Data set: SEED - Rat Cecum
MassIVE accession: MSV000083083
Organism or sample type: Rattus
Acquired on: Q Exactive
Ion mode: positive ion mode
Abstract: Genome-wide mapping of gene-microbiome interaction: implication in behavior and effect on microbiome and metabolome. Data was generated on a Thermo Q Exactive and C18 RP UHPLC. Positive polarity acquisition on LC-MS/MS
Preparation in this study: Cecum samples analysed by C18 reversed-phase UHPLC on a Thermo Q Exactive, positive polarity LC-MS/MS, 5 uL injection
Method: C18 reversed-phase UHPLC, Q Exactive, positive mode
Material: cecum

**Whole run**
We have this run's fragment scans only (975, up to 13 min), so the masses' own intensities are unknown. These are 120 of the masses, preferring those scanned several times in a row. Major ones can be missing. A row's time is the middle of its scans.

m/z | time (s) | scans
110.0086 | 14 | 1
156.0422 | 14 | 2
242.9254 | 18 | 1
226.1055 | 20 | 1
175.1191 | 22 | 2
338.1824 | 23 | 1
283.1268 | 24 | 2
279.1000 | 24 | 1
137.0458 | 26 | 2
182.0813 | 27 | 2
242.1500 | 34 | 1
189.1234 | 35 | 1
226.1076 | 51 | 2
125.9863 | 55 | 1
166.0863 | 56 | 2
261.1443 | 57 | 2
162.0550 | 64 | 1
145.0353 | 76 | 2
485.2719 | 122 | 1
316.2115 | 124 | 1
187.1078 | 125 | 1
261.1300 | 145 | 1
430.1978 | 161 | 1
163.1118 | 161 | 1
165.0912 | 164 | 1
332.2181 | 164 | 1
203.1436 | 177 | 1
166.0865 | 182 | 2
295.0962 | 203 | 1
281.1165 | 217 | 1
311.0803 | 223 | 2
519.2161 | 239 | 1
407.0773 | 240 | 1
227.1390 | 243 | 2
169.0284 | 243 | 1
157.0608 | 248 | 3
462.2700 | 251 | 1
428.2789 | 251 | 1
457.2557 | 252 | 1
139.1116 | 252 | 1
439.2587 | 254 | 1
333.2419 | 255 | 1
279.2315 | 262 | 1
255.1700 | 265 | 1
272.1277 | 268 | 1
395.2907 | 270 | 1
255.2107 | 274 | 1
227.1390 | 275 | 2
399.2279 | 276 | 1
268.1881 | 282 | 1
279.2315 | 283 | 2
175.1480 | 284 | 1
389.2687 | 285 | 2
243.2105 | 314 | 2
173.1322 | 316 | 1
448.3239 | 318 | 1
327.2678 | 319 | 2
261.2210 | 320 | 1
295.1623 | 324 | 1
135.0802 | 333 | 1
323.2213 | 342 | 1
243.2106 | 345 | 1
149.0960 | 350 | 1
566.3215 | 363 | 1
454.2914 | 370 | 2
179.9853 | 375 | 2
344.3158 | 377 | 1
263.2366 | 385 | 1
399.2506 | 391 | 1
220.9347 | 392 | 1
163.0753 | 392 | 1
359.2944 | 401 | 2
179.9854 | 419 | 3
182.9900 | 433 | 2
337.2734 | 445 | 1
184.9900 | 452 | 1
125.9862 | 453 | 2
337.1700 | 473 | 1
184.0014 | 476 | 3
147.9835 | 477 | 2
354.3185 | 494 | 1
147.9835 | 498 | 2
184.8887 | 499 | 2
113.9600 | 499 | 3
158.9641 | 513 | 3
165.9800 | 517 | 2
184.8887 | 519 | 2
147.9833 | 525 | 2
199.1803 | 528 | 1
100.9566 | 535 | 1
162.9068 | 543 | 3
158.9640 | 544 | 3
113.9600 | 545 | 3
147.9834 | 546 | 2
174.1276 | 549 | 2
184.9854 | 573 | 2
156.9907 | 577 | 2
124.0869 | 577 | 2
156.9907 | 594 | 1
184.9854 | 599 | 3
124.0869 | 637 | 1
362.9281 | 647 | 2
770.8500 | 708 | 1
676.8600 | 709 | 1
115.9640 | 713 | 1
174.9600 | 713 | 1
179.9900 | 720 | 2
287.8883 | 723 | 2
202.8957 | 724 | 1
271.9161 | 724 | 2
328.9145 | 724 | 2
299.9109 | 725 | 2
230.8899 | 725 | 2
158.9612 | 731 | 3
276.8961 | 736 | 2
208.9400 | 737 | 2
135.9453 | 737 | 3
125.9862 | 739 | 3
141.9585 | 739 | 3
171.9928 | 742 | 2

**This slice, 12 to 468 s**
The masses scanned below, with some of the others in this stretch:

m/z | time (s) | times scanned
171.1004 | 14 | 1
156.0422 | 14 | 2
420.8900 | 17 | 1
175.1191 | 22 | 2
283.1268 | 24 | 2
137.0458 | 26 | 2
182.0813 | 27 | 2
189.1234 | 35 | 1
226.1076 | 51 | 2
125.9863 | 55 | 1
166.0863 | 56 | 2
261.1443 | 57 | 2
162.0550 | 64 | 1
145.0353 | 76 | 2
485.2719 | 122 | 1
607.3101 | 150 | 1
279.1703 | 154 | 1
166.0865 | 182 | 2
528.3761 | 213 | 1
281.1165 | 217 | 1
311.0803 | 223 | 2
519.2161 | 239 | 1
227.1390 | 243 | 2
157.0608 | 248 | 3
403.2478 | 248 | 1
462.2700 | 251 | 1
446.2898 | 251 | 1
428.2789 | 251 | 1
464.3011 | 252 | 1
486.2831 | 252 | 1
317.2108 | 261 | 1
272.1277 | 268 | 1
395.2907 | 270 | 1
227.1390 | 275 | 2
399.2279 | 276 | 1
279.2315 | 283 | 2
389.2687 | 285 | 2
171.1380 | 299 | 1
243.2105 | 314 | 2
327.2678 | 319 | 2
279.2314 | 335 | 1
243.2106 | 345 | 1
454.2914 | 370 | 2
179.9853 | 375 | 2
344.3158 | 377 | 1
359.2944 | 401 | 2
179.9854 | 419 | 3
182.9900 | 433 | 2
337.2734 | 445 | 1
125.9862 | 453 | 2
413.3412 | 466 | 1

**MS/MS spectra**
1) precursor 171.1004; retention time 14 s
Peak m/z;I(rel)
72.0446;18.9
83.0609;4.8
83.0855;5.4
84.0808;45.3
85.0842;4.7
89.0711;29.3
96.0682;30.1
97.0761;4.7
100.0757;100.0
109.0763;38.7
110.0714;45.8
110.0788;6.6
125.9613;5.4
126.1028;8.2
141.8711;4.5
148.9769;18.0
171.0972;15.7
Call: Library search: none. No formula scored well. Neutral losses: C2H5NO2 to 96.0682. Low-mass fragments fit 126.1028 C6H12N3+, 110.0714 C5H8N3+, 109.0763 C6H9N2+, 100.0757 C5H10NO+, 83.0855 C6H11+.

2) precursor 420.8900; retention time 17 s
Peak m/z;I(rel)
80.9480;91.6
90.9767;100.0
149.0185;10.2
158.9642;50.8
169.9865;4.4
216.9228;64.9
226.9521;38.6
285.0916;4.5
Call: Reads as inorganic or metal-containing ion.

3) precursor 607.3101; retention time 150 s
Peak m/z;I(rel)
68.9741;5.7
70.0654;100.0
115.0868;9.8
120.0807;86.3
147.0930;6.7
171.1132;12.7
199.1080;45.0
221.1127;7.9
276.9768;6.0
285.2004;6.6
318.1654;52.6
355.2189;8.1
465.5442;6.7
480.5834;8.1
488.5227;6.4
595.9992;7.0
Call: Ion C28H43N6O9+, likely [M+H]+ of C28H42N6O9; structure open.
Structure candidates for C28H42N6O9 [M+H]+, most likely first: 0.18 CC(N)C(=O)NC(C)C(=O)NC(Cc1ccccc1)C(=O)N1CCCC1C(=O)NC(C(=O)NC(C(=O)O)C(C)O)C(C)O (in silico); 0.82 something else
Peak formulas, by exact mass: 70.0654 C4H8N+; 115.0868 C5H11N2O+; 120.0807 C8H10N+; 171.1132 C8H15N2O2+; 199.1080 C9H15N2O3+; 221.1127 C8H17N2O5+; 318.1654 C13H24N3O6+; 355.2189 C13H31N4O7+

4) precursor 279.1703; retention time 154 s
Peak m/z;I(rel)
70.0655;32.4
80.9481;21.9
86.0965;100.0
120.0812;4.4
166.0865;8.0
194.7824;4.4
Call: Ion C15H23N2O3+, likely [M+H]+ of C15H22N2O3; structure open.
Structure candidates for C15H22N2O3 [M+H]+, most likely first: 0.20 H-Leu-Phe-OH, CC(C)CC(N)C(=O)NC(Cc1ccccc1)C(=O)O; 0.12 H-Ile-Phe, CCC(C)C(N)C(=O)NC(Cc1ccccc1)C(=O)O; 0.68 something else
Peak formulas, by exact mass: 70.0655 C4H8N+; 86.0965 C5H12N+; 120.0812 C8H10N+; 166.0865 C9H12NO2+

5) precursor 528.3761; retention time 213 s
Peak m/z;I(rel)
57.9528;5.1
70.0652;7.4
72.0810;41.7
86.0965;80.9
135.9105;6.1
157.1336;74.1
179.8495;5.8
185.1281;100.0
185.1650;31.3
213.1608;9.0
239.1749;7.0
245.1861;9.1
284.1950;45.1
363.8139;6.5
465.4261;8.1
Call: Ion C26H50N5O6+, likely [M+H]+ of C26H49N5O6; structure open. Class: Carboxylic acids and derivatives.
Peak formulas, by exact mass: 70.0652 C4H8N+; 72.0810 C4H10N+; 86.0965 C5H12N+; 157.1336 C8H17N2O+; 185.1281 C9H17N2O2+; 185.1650 C10H21N2O+; 239.1749 C13H23N2O2+; 245.1861 C12H25N2O3+

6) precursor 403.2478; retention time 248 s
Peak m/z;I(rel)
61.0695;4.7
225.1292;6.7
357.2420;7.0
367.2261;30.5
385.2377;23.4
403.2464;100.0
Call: Ion C24H35O5+, likely [M+H]+ of C24H34O5; structure open.
Structure candidates for C24H34O5 [M+H]+, most likely first: 0.27 Dehydrocholic acid, CC(CCC(=O)O)C1CCC2C3C(=O)CC4CC(=O)CCC4(C)C3CC(=O)C12C; 0.73 something else
Peak formulas, by exact mass: 357.2420 C23H33O3+ (CH2O2 lost); 367.2261 C24H31O3+ (2 H2O lost); 385.2377 C24H33O4+ (H2O lost); 403.2464 C24H35O5+ (precursor)

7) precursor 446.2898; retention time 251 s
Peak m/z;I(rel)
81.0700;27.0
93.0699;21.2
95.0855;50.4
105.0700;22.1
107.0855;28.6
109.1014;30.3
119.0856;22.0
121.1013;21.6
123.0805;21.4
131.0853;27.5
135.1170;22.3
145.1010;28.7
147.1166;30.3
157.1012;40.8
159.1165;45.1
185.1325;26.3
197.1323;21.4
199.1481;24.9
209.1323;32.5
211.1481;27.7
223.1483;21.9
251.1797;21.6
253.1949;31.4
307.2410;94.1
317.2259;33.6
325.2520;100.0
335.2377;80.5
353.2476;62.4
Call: Ion formula C26H40NO5+; adduct and structure open. Class: Steroids and steroid derivatives.
Structure candidates, most likely first: 0.06 Glyco-delta22-omega-muricholic acid, CC(C=CC(=O)NCC(=O)O)C1CCC2C3C(O)C(O)C4CC(O)CCC4(C)C3CCC12C as [M+H-H2O]+; 0.04 CC(=CCC(=O)NCC(=O)O)C1CCC2C3C(=O)CC4CC(O)CCC4(C)C3CCC12C as [M+H]+ (in silico); 0.90 something else
Peak formulas, by exact mass: 81.0700 C6H9+; 93.0699 C7H9+; 95.0855 C7H11+; 105.0700 C8H9+; 107.0855 C8H11+; 109.1014 C8H13+; 119.0856 C9H11+; 121.1013 C9H13+; 123.0805 C8H11O+; 131.0853 C10H11+; 135.1170 C10H15+; 145.1010 C11H13+; 147.1166 C11H15+; 157.1012 C12H13+; 159.1165 C12H15+; 185.1325 C14H17+; 197.1323 C15H17+; 199.1481 C15H19+; 209.1323 C16H17+; 211.1481 C16H19+; 223.1483 C17H19+; 251.1797 C19H23+; 253.1949 C19H25+; 307.2410 C23H31+; 317.2259 C24H29+; 325.2520 C23H33O+; 335.2377 C24H31O+; 353.2476 C24H33O2+ (C2H7NO3 lost)

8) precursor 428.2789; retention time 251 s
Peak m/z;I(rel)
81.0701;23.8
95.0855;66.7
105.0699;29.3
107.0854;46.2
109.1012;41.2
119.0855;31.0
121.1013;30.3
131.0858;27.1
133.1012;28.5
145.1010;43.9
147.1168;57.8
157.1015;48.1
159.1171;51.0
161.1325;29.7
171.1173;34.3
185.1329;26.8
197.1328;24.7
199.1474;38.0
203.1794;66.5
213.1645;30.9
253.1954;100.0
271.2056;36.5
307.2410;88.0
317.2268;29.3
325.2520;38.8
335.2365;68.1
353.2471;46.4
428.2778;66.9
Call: Ion formula C26H38NO4+; adduct and structure open. Class: Steroids and steroid derivatives.
Peak formulas, by exact mass: 81.0701 C6H9+; 95.0855 C7H11+; 105.0699 C8H9+; 107.0854 C8H11+; 109.1012 C8H13+; 119.0855 C9H11+; 121.1013 C9H13+; 131.0858 C10H11+; 133.1012 C10H13+; 145.1010 C11H13+; 147.1168 C11H15+; 157.1015 C12H13+; 159.1171 C12H15+; 161.1325 C12H17+; 171.1173 C13H15+; 185.1329 C14H17+; 197.1328 C15H17+; 199.1474 C15H19+; 203.1794 C15H23+; 213.1645 C16H21+; 253.1954 C19H25+; 271.2056 C19H27O+; 307.2410 C23H31+; 317.2268 C24H29+; 325.2520 C23H33O+; 335.2365 C24H31O+ (C2H7NO3 lost); 353.2471 C24H33O2+ (C2H5NO2 lost); 428.2778 C26H38NO4+ (precursor)

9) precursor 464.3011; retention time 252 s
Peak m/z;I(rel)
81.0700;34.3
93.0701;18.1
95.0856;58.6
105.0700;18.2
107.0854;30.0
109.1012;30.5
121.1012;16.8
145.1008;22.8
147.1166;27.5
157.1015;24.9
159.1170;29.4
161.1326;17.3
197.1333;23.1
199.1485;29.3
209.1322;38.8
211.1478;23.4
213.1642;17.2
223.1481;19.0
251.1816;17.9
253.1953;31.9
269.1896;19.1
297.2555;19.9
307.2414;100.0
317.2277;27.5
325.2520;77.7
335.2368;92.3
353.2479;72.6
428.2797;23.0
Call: Ion C26H42NO6+, likely [M+H]+ of C26H41NO6; structure open. Class: Steroids and steroid derivatives.
Structure candidates for C26H41NO6 [M+H]+, most likely first: 0.11 CC(=CCC(=O)NCC(=O)O)C1CCC2C3C(O)C(O)C4CC(O)CCC4(C)C3CCC12C (in silico); 0.89 something else
Peak formulas, by exact mass: 81.0700 C6H9+; 93.0701 C7H9+; 95.0856 C7H11+; 105.0700 C8H9+; 107.0854 C8H11+; 109.1012 C8H13+; 121.1012 C9H13+; 145.1008 C11H13+; 147.1166 C11H15+; 157.1015 C12H13+; 159.1170 C12H15+; 161.1326 C12H17+; 197.1333 C15H17+; 199.1485 C15H19+; 209.1322 C16H17+; 211.1478 C16H19+; 213.1642 C16H21+; 223.1481 C17H19+; 253.1953 C19H25+; 269.1896 C19H25O+; 307.2414 C23H31+; 317.2277 C24H29+; 325.2520 C23H33O+; 335.2368 C24H31O+; 353.2479 C24H33O2+; 428.2797 C26H38NO4+ (2 H2O lost)

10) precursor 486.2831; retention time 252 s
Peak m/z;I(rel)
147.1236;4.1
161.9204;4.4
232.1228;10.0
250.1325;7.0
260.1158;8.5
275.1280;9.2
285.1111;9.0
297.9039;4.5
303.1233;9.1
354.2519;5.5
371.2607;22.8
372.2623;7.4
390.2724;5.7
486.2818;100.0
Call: Comes out with scan 9, and the two masses fit one molecule, C26H41NO6, as [M+H]+ there and [M+Na]+ here. That would make the ion C26H41NNaO6+.

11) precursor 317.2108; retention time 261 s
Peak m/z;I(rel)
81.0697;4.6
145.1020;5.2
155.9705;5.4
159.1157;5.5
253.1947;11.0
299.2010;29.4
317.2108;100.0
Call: Ion C20H29O3+, likely [M+H]+ of C20H28O3; structure open.
Structure candidates for C20H28O3 [M+H]+, most likely first: 0.11 CC(C)c1ccc2c(c1)C(O)CC1C(C)(C(=O)O)CCCC21C; 0.03 Allocyathin-B3, CC(C)C1=C2C3CC(O)C(CO)=CC(=O)C3(C)CCC2(C)C=C1; 0.86 something else
Peak formulas, by exact mass: 81.0697 C6H9+; 145.1020 C11H13+; 253.1947 C19H25+ (CH2O2 + H2O lost); 299.2010 C20H27O2+ (H2O lost); 317.2108 C20H29O3+ (precursor)

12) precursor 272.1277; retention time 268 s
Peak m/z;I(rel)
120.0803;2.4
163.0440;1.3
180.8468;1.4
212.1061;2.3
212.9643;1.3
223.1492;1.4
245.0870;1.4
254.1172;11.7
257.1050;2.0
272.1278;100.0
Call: Ion formula C16H18NO3+; adduct and structure open.
Peak formulas, by exact mass: 120.0803 C8H10N+; 212.1061 C14H14NO+ (C2H4O2 lost); 254.1172 C16H16NO2+ (H2O lost); 257.1050 C15H15NO3+•; 272.1278 C16H18NO3+ (precursor)

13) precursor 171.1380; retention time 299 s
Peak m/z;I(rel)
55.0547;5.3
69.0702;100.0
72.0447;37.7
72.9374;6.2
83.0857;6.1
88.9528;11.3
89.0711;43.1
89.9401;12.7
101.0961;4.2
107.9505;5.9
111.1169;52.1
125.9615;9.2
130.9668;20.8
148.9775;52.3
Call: Ion formula C10H19O2+; adduct and structure open.

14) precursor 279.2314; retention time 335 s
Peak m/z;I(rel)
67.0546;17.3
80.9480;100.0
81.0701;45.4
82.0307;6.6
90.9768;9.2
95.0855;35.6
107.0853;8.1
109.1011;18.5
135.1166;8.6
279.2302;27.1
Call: Ion formula C18H31O2+; adduct and structure open.
Peak formulas, by exact mass: 67.0546 C5H7+; 81.0701 C6H9+; 95.0855 C7H11+; 107.0853 C8H11+; 109.1011 C8H13+; 135.1166 C10H15+; 279.2302 C18H31O2+ (precursor)

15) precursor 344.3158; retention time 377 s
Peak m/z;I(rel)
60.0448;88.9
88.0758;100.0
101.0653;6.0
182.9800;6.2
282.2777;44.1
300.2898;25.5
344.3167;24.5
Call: Ion formula C20H42NO3+; adduct and structure open.
Structure candidates for C20H41NO3 [M+H]+, most likely first: 0.39 4-(hydroxymethyl)-2-methyl-6-tetradecyl-1,3-oxazinan-5-ol, CCCCCCCCCCCCCCC1OC(C)NC(CO)C1O; 0.61 something else
Peak formulas, by exact mass: 60.0448 C2H6NO+; 88.0758 C4H10NO+; 300.2898 C18H38NO2+ (C2H4O lost); 344.3167 C20H42NO3+ (precursor)

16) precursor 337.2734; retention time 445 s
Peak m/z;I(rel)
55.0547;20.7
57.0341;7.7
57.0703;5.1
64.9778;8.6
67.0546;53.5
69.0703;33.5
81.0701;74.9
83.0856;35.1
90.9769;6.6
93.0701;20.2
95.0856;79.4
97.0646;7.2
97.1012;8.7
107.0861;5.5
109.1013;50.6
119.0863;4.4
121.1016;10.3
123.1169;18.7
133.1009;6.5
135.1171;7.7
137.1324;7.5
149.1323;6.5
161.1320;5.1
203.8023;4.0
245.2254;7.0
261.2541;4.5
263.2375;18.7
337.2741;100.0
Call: Ion formula C21H37O3+; adduct and structure open.
Peak formulas, by exact mass: 55.0547 C4H7+; 57.0341 C3H5O+; 57.0703 C4H9+; 67.0546 C5H7+; 69.0703 C5H9+; 81.0701 C6H9+; 83.0856 C6H11+; 93.0701 C7H9+; 95.0856 C7H11+; 97.0646 C6H9O+; 97.1012 C7H13+; 107.0861 C8H11+; 109.1013 C8H13+; 119.0863 C9H11+; 121.1016 C9H13+; 123.1169 C9H15+; 133.1009 C10H13+; 135.1171 C10H15+; 137.1324 C10H17+; 149.1323 C11H17+; 161.1320 C12H17+; 245.2254 C18H29+ (C3H8O3 lost); 263.2375 C18H31O+ (C3H6O2 lost); 337.2741 C21H37O3+ (precursor)

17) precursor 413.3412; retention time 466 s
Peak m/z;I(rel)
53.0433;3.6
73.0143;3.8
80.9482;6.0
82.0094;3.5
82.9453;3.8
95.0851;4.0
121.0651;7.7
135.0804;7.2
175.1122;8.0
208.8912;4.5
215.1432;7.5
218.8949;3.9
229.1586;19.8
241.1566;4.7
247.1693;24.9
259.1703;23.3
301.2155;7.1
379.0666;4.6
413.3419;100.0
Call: Ion formula C28H45O2+; adduct and structure open.
Peak formulas, by exact mass: 95.0851 C7H11+; 121.0651 C8H9O+; 135.0804 C9H11O+; 175.1122 C12H15O+; 215.1432 C15H19O+; 229.1586 C16H21O+; 247.1693 C16H23O2+; 259.1703 C17H23O2+; 301.2155 C20H29O2+; 413.3419 C28H45O2+ (precursor)

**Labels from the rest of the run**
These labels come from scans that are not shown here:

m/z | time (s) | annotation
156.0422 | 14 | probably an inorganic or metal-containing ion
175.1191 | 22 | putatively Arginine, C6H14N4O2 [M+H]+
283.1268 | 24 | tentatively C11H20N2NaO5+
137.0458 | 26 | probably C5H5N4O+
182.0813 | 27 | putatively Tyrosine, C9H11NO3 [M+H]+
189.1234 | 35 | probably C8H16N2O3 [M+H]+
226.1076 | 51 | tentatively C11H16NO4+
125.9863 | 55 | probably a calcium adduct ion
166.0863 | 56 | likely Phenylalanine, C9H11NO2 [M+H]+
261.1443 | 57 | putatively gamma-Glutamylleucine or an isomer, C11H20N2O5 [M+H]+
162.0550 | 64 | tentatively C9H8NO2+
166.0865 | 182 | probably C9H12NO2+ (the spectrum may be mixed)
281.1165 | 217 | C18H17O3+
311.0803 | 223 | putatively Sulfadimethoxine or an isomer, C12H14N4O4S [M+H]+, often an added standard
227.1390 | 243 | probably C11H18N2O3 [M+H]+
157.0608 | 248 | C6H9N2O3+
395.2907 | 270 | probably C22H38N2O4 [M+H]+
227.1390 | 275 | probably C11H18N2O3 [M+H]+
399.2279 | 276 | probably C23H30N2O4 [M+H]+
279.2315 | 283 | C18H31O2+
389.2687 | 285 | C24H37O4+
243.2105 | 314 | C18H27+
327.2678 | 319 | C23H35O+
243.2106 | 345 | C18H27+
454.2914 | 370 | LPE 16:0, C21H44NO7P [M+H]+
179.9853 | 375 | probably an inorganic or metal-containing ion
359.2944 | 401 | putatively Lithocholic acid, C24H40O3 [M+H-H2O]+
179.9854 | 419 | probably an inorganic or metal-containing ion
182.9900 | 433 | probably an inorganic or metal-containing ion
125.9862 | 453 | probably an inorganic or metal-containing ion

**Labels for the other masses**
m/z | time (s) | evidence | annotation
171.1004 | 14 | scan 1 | unknown
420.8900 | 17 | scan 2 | probably an inorganic or metal-containing ion
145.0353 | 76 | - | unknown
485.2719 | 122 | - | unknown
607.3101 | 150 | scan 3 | probably C28H42N6O9 [M+H]+
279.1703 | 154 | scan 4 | probably C15H22N2O3 [M+H]+
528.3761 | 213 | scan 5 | probably C26H49N5O6 [M+H]+
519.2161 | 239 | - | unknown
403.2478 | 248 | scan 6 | probably C24H34O5 [M+H]+
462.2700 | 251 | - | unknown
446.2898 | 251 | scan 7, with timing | probably [M+H-H2O]+ of the molecule that gives 464.3011 (C26H41NO6)
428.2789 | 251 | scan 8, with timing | probably [M+H-2H2O]+ of the molecule that gives 464.3011 (C26H41NO6)
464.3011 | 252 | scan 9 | probably C26H41NO6 [M+H]+
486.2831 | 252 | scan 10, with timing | probably [M+Na]+ of the molecule that gives 464.3011 (C26H41NO6)
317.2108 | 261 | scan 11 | probably C20H28O3 [M+H]+
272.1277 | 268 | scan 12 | C16H18NO3+
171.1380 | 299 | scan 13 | probably C10H19O2+
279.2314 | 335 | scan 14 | C18H31O2+
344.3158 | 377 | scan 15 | C20H42NO3+
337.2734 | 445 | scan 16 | C21H37O3+
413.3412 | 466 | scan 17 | C28H45O2+

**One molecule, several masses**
- At 252 s, 4 masses probably come from one molecule, C26H41NO6: 464.3011 [M+H]+, 486.2831 [M+Na]+, 446.2898 [M+H-H2O]+ and 428.2789 [M+H-2H2O]+.